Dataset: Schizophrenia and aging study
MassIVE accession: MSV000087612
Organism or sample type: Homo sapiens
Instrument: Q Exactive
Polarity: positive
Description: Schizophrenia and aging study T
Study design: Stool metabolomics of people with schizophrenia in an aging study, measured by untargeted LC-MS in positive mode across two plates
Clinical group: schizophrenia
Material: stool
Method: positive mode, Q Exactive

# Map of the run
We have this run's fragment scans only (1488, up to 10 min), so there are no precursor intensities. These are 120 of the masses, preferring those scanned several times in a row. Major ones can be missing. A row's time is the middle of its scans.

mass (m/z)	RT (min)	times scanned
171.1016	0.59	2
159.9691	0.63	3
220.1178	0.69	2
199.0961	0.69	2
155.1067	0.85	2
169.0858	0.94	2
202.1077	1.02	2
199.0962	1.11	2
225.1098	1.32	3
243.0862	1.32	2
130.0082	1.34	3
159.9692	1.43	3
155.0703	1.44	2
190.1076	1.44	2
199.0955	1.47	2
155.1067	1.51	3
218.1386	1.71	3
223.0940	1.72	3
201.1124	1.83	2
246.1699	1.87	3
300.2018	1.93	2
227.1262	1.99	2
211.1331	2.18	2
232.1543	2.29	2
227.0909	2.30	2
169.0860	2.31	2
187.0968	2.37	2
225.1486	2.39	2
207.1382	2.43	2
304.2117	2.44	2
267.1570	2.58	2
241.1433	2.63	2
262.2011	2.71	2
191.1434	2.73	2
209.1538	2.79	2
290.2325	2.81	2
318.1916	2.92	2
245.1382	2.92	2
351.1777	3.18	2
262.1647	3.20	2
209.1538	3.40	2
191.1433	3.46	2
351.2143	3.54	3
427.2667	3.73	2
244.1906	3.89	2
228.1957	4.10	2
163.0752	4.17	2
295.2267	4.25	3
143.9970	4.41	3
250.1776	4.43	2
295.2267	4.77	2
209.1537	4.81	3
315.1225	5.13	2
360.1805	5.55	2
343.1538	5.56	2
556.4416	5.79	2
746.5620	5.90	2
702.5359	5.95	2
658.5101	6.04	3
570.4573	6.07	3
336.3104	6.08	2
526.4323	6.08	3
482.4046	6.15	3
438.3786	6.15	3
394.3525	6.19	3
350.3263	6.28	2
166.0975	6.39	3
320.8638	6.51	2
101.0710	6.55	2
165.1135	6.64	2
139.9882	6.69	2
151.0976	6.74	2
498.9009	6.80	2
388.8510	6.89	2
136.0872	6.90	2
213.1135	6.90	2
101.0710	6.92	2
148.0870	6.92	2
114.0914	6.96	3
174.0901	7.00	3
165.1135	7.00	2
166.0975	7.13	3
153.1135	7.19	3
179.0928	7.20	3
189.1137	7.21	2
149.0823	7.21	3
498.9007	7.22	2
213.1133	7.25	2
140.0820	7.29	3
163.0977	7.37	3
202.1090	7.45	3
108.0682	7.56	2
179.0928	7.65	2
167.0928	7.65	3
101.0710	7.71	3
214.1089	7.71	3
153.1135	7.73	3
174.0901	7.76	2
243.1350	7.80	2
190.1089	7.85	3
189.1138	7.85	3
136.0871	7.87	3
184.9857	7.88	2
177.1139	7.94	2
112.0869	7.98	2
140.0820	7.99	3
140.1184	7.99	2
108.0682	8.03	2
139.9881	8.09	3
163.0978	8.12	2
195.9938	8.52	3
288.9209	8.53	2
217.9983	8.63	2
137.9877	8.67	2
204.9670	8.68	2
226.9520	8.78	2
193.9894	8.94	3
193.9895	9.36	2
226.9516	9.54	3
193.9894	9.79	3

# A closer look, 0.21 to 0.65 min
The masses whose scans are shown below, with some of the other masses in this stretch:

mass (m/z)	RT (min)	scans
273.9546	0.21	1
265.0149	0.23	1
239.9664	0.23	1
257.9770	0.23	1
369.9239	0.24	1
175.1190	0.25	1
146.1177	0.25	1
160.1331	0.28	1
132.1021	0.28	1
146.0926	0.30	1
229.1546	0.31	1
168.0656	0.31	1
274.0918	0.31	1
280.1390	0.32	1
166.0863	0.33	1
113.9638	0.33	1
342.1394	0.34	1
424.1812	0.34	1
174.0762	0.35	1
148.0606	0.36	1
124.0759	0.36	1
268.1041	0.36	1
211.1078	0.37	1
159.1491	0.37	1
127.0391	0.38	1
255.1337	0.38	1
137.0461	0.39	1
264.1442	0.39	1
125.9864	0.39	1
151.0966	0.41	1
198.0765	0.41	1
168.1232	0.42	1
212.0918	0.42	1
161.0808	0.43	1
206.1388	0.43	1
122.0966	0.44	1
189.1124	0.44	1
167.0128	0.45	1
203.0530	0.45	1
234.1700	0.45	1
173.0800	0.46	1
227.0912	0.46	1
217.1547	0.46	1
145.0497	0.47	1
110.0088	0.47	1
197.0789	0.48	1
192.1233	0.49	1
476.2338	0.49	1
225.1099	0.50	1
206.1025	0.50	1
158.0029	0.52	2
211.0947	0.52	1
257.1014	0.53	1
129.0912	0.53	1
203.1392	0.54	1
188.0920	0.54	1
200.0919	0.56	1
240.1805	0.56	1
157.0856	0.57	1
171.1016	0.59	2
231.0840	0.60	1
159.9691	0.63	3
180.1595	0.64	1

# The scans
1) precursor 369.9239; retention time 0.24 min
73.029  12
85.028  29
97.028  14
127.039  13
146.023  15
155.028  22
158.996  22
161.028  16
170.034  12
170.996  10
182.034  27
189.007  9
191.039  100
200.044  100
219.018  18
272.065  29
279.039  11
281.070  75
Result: Low-mass fragments fit 127.039 C6H7O3+, 97.028 C5H5O2+, 85.028 C4H5O2+, 73.029 C3H5O2+. Formula: undetermined. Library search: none.

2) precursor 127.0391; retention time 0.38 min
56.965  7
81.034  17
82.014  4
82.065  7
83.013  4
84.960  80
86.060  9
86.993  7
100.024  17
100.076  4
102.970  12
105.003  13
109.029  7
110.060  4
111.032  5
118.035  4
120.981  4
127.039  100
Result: Best ion formula, uncertain: C6H7O3+.

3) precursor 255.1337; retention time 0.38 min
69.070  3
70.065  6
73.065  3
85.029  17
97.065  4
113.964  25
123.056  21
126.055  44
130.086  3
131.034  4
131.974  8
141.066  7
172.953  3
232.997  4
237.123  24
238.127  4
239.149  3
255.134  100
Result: C12H19N2O4+; most likely C12H18N2O4 as [M+H]+. No structure assigned.
Peak assignments:
m/z 69.070 C5H9+
m/z 70.065 C4H8N+
m/z 73.065 C4H9O+
m/z 85.029 C4H5O2+
m/z 97.065 C6H9O+
m/z 123.056 C6H7N2O+
m/z 126.055 C6H8NO2+
m/z 130.086 C6H12NO2+
m/z 131.034 C5H7O4+
m/z 141.066 C6H9N2O2+
m/z 237.123 C12H17N2O3+
m/z 255.134 C12H19N2O4+ (precursor)

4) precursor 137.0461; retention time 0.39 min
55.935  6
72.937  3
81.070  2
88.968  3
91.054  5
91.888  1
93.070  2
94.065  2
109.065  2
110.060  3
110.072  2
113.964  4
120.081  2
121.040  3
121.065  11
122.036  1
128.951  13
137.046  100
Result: Best ion formula, uncertain: C5H5N4O+. This scan alone may not settle the call.

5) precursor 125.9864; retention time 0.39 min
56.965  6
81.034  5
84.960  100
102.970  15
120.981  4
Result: Probably not a sample metabolite as such: calcium adduct ion, CaC3H4NO2+.

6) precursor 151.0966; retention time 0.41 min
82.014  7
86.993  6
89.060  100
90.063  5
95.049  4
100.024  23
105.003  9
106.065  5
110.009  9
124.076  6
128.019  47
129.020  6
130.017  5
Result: Likely Triethylene glycol, OCCOCCOCCO (C6H14O4, [M+H]+). Class: Organooxygen compounds.
Possible structures for C6H14O4 [M+H]+ (probability):
Triethylene glycol, OCCOCCOCCO 78%
something else 22%
Peak assignments:
m/z 89.060 C4H9O2+

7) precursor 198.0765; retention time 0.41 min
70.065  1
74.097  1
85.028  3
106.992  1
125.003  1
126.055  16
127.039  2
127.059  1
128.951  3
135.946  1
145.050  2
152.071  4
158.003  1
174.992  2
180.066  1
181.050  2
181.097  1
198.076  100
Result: C9H12NO4+; most likely C9H11NO4 as [M+H]+. No structure assigned. This scan alone may not settle the call.
Peak assignments:
m/z 70.065 C4H8N+
m/z 85.028 C4H5O2+
m/z 126.055 C6H8NO2+
m/z 127.039 C6H7O3+
m/z 145.050 C6H9O4+
m/z 152.071 C8H10NO2+
m/z 180.066 C9H10NO3+
m/z 181.050 C9H9O4+
m/z 198.076 C9H12NO4+ (precursor)

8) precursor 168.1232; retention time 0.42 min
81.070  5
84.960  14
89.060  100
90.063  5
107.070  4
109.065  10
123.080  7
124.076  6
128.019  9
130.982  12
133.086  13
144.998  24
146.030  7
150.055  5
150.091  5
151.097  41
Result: Comes out with scan 6, and the two masses fit one molecule, C6H14O4, as [M+H]+ there and [M+NH4]+ here. Tentatively Triethylene glycol, OCCOCCOCCO (C6H14O4, [M+NH4]+).
Possible structures for C6H14O4 [M+NH4]+ (probability):
Triethylene glycol, OCCOCCOCCO 70%
something else 30%
Peak assignments:
m/z 89.060 C4H9O2+
m/z 107.070 C4H11O3+
m/z 133.086 C6H13O3+
m/z 151.097 C6H15O4+

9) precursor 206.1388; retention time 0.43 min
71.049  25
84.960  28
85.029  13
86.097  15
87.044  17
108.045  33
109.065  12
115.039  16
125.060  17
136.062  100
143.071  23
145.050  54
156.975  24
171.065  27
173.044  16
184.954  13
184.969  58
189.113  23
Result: Best ion formula, uncertain: C9H20NO4+.

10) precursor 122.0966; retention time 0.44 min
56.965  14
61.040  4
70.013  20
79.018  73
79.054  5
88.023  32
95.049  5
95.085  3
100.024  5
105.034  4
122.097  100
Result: The ion is C8H12N+. This scan alone may not settle the call. Some main peaks are unassigned, so the spectrum may be mixed.

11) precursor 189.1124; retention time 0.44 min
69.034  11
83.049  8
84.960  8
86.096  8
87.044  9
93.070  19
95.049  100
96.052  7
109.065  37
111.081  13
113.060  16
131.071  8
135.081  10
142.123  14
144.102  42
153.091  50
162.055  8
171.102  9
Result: C9H17O4+; most likely C9H16O4 as [M+H]+. No structure assigned.
Peak assignments:
m/z 69.034 C4H5O+
m/z 83.049 C5H7O+
m/z 87.044 C4H7O2+
m/z 93.070 C7H9+
m/z 95.049 C6H7O+
m/z 109.065 C7H9O+
m/z 111.081 C7H11O+
m/z 113.060 C6H9O2+
m/z 131.071 C6H11O3+
m/z 135.081 C9H11O+
m/z 153.091 C9H13O2+
m/z 171.102 C9H15O3+

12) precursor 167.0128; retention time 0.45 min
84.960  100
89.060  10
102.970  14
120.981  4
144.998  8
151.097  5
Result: Likely inorganic or metal-containing ion.

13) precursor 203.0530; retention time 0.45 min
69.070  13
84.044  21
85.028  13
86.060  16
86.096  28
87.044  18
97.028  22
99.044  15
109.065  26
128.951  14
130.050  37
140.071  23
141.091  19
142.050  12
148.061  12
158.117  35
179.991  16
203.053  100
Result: Low-mass fragments fit 130.050 C5H8NO3+, 99.044 C5H7O2+, 97.028 C5H5O2+, 87.044 C4H7O2+, 84.044 C4H6NO+. Formula: undetermined. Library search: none.

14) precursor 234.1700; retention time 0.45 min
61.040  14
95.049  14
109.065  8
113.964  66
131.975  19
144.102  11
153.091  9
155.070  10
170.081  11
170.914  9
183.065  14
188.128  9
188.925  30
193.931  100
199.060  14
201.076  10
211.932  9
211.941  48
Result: Likely inorganic or metal-containing ion.

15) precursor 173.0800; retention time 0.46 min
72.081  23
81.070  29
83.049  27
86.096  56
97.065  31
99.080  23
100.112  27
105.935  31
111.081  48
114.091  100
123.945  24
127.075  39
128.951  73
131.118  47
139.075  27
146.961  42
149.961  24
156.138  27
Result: Neutral losses: CH2O2 to 127.075, C2H2O3 to 99.080. Low-mass fragments fit 139.075 C8H11O2+, 127.075 C7H11O2+, 111.081 C7H11O+, 99.080 C6H11O+, 97.065 C6H9O+, 83.049 C5H7O+, 81.070 C6H9+. Formula: undetermined. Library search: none.

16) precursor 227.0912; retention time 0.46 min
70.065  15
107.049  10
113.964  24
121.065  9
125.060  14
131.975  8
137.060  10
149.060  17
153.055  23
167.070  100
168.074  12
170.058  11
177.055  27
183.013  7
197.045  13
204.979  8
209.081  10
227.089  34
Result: Neutral losses: H2O to 209.081, C2H4O2 to 167.070. Low-mass fragments fit 167.070 C9H11O3+, 153.055 C8H9O3+, 137.060 C8H9O2+, 125.060 C7H9O2+, 121.065 C8H9O+, 107.049 C7H7O+, 70.065 C4H8N+. Formula: undetermined. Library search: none.

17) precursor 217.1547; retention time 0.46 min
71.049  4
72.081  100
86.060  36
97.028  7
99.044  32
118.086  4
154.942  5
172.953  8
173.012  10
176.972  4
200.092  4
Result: C10H21N2O3+; most likely C10H20N2O3 as [M+H]+. No structure assigned. Class: Carboxylic acids and derivatives.
Possible structures for C10H20N2O3 [M+H]+ (probability):
Valylvaline, CC(C)C(N)C(=O)NC(C(=O)O)C(C)C 19%
something else 81%
Peak assignments:
m/z 71.049 C4H7O+
m/z 72.081 C4H10N+
m/z 86.060 C4H8NO+
m/z 97.028 C5H5O2+
m/z 99.044 C5H7O2+
m/z 118.086 C5H12NO2+

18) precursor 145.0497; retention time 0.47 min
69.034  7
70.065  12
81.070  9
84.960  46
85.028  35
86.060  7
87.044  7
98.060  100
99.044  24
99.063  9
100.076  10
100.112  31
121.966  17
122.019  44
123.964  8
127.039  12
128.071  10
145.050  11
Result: Neutral losses: H2O to 127.039, CH2O2 to 99.044, C2H4O2 to 85.028. Low-mass fragments fit 127.039 C6H7O3+, 99.044 C5H7O2+, 87.044 C4H7O2+, 85.028 C4H5O2+, 69.034 C4H5O+. Formula: undetermined. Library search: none.

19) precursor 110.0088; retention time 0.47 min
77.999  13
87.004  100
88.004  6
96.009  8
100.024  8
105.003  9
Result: Probably not a sample metabolite as such: magnesium adduct ion, MgC3H4NO2+.

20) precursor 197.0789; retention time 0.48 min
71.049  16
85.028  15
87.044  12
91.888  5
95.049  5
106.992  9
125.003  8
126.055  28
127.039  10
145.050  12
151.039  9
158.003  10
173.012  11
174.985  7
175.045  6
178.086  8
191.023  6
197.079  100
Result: Low-mass fragments fit 145.050 C6H9O4+, 127.039 C6H7O3+, 126.055 C6H8NO2+, 95.049 C6H7O+, 87.044 C4H7O2+, 85.028 C4H5O2+, 71.049 C4H7O+. Formula: undetermined. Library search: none.

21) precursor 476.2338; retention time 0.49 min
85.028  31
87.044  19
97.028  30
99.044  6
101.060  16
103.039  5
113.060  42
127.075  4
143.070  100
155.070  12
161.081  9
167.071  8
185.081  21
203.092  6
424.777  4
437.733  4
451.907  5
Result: C18H38NO13+; most likely C18H34O13 as [M+NH4]+. No structure assigned.
Peak assignments:
m/z 85.028 C4H5O2+
m/z 87.044 C4H7O2+
m/z 97.028 C5H5O2+
m/z 99.044 C5H7O2+
m/z 101.060 C5H9O2+
m/z 103.039 C4H7O3+
m/z 113.060 C6H9O2+
m/z 127.075 C7H11O2+
m/z 143.070 C7H11O3+
m/z 155.070 C8H11O3+
m/z 161.081 C7H13O4+
m/z 167.071 C9H11O3+
m/z 185.081 C9H13O4+
m/z 203.092 C9H15O5+

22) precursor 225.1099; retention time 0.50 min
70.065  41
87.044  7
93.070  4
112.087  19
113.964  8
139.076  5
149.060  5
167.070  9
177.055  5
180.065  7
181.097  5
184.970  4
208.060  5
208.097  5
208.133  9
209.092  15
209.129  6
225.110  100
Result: Low-mass fragments fit 112.087 C5H10N3+, 87.044 C4H7O2+, 70.065 C4H8N+. Formula: undetermined. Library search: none.

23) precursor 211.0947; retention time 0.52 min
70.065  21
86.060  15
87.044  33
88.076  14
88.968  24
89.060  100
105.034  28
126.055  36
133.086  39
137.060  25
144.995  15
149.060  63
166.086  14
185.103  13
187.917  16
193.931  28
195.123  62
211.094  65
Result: Appears at about the same time as scan 11, and the two masses fit one molecule, C9H16O4, as [M+H]+ there and [M+Na]+ here. Going by this scan only: Low-mass fragments fit 137.060 C8H9O2+, 133.086 C6H13O3+, 89.060 C4H9O2+, 88.076 C4H10NO+, 87.044 C4H7O2+, 86.060 C4H8NO+, 70.065 C4H8N+. Formula: undetermined. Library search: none.

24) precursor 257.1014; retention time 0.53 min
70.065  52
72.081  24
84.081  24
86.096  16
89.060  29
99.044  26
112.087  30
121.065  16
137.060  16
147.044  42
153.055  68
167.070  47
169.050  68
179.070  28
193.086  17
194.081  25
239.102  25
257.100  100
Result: Neutral losses: CH2O2 + H2O to 193.086. Low-mass fragments fit 169.050 C8H9O4+, 167.070 C9H11O3+, 153.055 C8H9O3+, 137.060 C8H9O2+, 121.065 C8H9O+, 112.087 C5H10N3+, 99.044 C5H7O2+, 89.060 C4H9O2+, 86.096 C5H12N+, 84.081 C5H10N+, 72.081 C4H10N+, 70.065 C4H8N+. Formula: undetermined. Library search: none.

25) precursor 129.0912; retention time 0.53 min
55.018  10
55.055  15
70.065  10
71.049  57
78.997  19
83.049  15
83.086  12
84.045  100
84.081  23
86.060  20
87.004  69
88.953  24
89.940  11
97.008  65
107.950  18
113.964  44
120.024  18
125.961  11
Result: Neutral losses: CH2O2 to 83.086, C2H6O to 83.049. Low-mass fragments fit 86.060 C4H8NO+, 84.081 C5H10N+, 84.045 C4H6NO+, 83.086 C6H11+, 83.049 C5H7O+, 71.049 C4H7O+, 70.065 C4H8N+, 55.055 C4H7+, 55.018 C3H3O+. Formula: undetermined. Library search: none.

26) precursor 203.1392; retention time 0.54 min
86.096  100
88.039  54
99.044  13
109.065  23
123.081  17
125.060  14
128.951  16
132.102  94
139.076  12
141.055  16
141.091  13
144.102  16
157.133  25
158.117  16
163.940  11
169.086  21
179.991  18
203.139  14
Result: C9H19N2O3+; most likely C9H18N2O3 as [M+H]+. No structure assigned.
Possible structures for C9H18N2O3 [M+H]+ (probability):
Ala-Leu, CC(C)CC(NC(=O)C(C)N)C(=O)O 44%
Ala-Ile, CCC(C)C(NC(=O)C(C)N)C(=O)O 14%
something else 42%
Peak assignments:
m/z 86.096 C5H12N+
m/z 88.039 C3H6NO2+
m/z 99.044 C5H7O2+
m/z 109.065 C7H9O+
m/z 123.081 C8H11O+
m/z 125.060 C7H9O2+
m/z 132.102 C6H14NO2+
m/z 139.076 C8H11O2+
m/z 141.091 C8H13O2+
m/z 144.102 C7H14NO2+
m/z 157.133 C8H17N2O+
m/z 158.117 C8H16NO2+
m/z 203.139 C9H19N2O3+ (precursor)

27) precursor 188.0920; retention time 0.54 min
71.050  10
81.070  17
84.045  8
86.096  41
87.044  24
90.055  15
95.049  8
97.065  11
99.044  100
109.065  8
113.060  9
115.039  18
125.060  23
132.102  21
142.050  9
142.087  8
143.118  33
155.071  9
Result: C8H14NO4+; most likely C8H13NO4 as [M+H]+. No structure assigned.
Possible structures for C8H13NO4 [M+H]+ (probability):
2-(4-oxopentanoylamino)propanoic acid, CC(=O)CCC(=O)NC(C)C(=O)O 49%
something else 51%
Peak assignments:
m/z 71.050 C4H7O+
m/z 81.070 C6H9+
m/z 84.045 C4H6NO+
m/z 86.096 C5H12N+
m/z 87.044 C4H7O2+
m/z 90.055 C3H8NO2+
m/z 95.049 C6H7O+
m/z 97.065 C6H9O+
m/z 99.044 C5H7O2+
m/z 109.065 C7H9O+
m/z 113.060 C6H9O2+
m/z 115.039 C5H7O3+
m/z 125.060 C7H9O2+
m/z 132.102 C6H14NO2+
m/z 142.050 C6H8NO3+
m/z 142.087 C7H12NO2+

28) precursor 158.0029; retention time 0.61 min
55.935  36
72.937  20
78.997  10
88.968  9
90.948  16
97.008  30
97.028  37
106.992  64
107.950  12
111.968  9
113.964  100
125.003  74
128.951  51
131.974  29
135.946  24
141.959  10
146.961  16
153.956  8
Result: Likely inorganic or metal-containing ion.

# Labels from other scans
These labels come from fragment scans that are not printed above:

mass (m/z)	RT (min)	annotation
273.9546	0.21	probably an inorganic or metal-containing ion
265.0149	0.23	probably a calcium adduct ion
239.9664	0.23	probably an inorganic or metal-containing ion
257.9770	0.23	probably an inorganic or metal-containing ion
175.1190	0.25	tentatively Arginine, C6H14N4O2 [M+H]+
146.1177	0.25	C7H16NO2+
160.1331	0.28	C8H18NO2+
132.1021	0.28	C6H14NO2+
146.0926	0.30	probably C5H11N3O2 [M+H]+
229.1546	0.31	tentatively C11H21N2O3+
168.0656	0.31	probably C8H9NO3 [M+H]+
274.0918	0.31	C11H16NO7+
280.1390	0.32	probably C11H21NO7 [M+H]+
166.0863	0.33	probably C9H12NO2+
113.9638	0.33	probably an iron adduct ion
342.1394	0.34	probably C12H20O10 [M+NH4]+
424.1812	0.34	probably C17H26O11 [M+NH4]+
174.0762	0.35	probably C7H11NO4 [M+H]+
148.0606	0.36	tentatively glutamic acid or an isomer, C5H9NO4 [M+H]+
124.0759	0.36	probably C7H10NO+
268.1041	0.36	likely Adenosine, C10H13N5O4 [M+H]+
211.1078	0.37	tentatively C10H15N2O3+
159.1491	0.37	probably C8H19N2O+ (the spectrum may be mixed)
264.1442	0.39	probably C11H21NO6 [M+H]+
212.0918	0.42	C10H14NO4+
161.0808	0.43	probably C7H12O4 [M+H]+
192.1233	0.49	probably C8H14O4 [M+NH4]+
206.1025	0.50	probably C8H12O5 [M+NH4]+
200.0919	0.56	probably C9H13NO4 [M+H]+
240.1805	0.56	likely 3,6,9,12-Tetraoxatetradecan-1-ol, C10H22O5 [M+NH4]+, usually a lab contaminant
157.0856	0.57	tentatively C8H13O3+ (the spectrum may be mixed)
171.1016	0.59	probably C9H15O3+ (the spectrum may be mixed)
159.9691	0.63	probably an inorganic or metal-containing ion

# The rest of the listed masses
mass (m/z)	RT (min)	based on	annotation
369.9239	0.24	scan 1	unknown
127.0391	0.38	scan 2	tentatively C6H7O3+
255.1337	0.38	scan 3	probably C12H18N2O4 [M+H]+
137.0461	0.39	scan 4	tentatively C5H5N4O+
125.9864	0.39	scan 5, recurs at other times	probably a calcium adduct ion (perhaps background, or a peak's tail)
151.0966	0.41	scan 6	likely Triethylene glycol, C6H14O4 [M+H]+, usually a lab contaminant
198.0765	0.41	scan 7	probably C9H11NO4 [M+H]+
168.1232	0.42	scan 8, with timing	probably [M+NH4]+ of the molecule that gives 151.0966 (likely Triethylene glycol), usually a lab contaminant
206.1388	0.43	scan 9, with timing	probably [M+NH4]+ of the molecule that gives 189.1124 (C9H16O4)
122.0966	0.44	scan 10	probably C8H12N+ (the spectrum may be mixed)
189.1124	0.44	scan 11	probably C9H16O4 [M+H]+
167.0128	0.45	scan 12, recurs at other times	probably an inorganic or metal-containing ion (perhaps background, or a peak's tail)
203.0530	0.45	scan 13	unknown
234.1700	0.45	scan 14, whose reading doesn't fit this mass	unknown
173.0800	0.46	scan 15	unknown
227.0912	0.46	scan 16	unknown
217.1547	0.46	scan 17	probably C10H20N2O3 [M+H]+
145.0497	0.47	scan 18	unknown
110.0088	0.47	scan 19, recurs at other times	probably a magnesium adduct ion (perhaps background, or a peak's tail)
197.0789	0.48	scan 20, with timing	probably [M+Na]+ of the molecule that gives 192.1233 (C8H14O4)
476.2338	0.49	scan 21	probably C18H34O13 [M+NH4]+
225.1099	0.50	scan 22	unknown
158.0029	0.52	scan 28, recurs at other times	probably an inorganic or metal-containing ion (perhaps background, or a peak's tail)
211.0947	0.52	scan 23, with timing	probably [M+Na]+ of the molecule that gives 189.1124 (C9H16O4)
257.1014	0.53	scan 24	unknown
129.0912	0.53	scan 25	unknown
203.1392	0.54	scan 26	probably C9H18N2O3 [M+H]+
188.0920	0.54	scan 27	probably C8H13NO4 [M+H]+
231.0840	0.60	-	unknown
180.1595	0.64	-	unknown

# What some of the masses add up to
- At 0.41 min, 2 masses probably come from one molecule, likely Triethylene glycol (C6H14O4), usually a lab contaminant: 151.0966 [M+H]+ and 168.1232 [M+NH4]+.
- At 0.44 min, 3 masses probably come from one molecule, C9H16O4: 189.1124 [M+H]+, 211.0947 [M+Na]+ and 206.1388 [M+NH4]+.
- At 0.49 min, 2 masses probably come from one molecule, C8H14O4: 192.1233 [M+NH4]+ and 197.0789 [M+Na]+.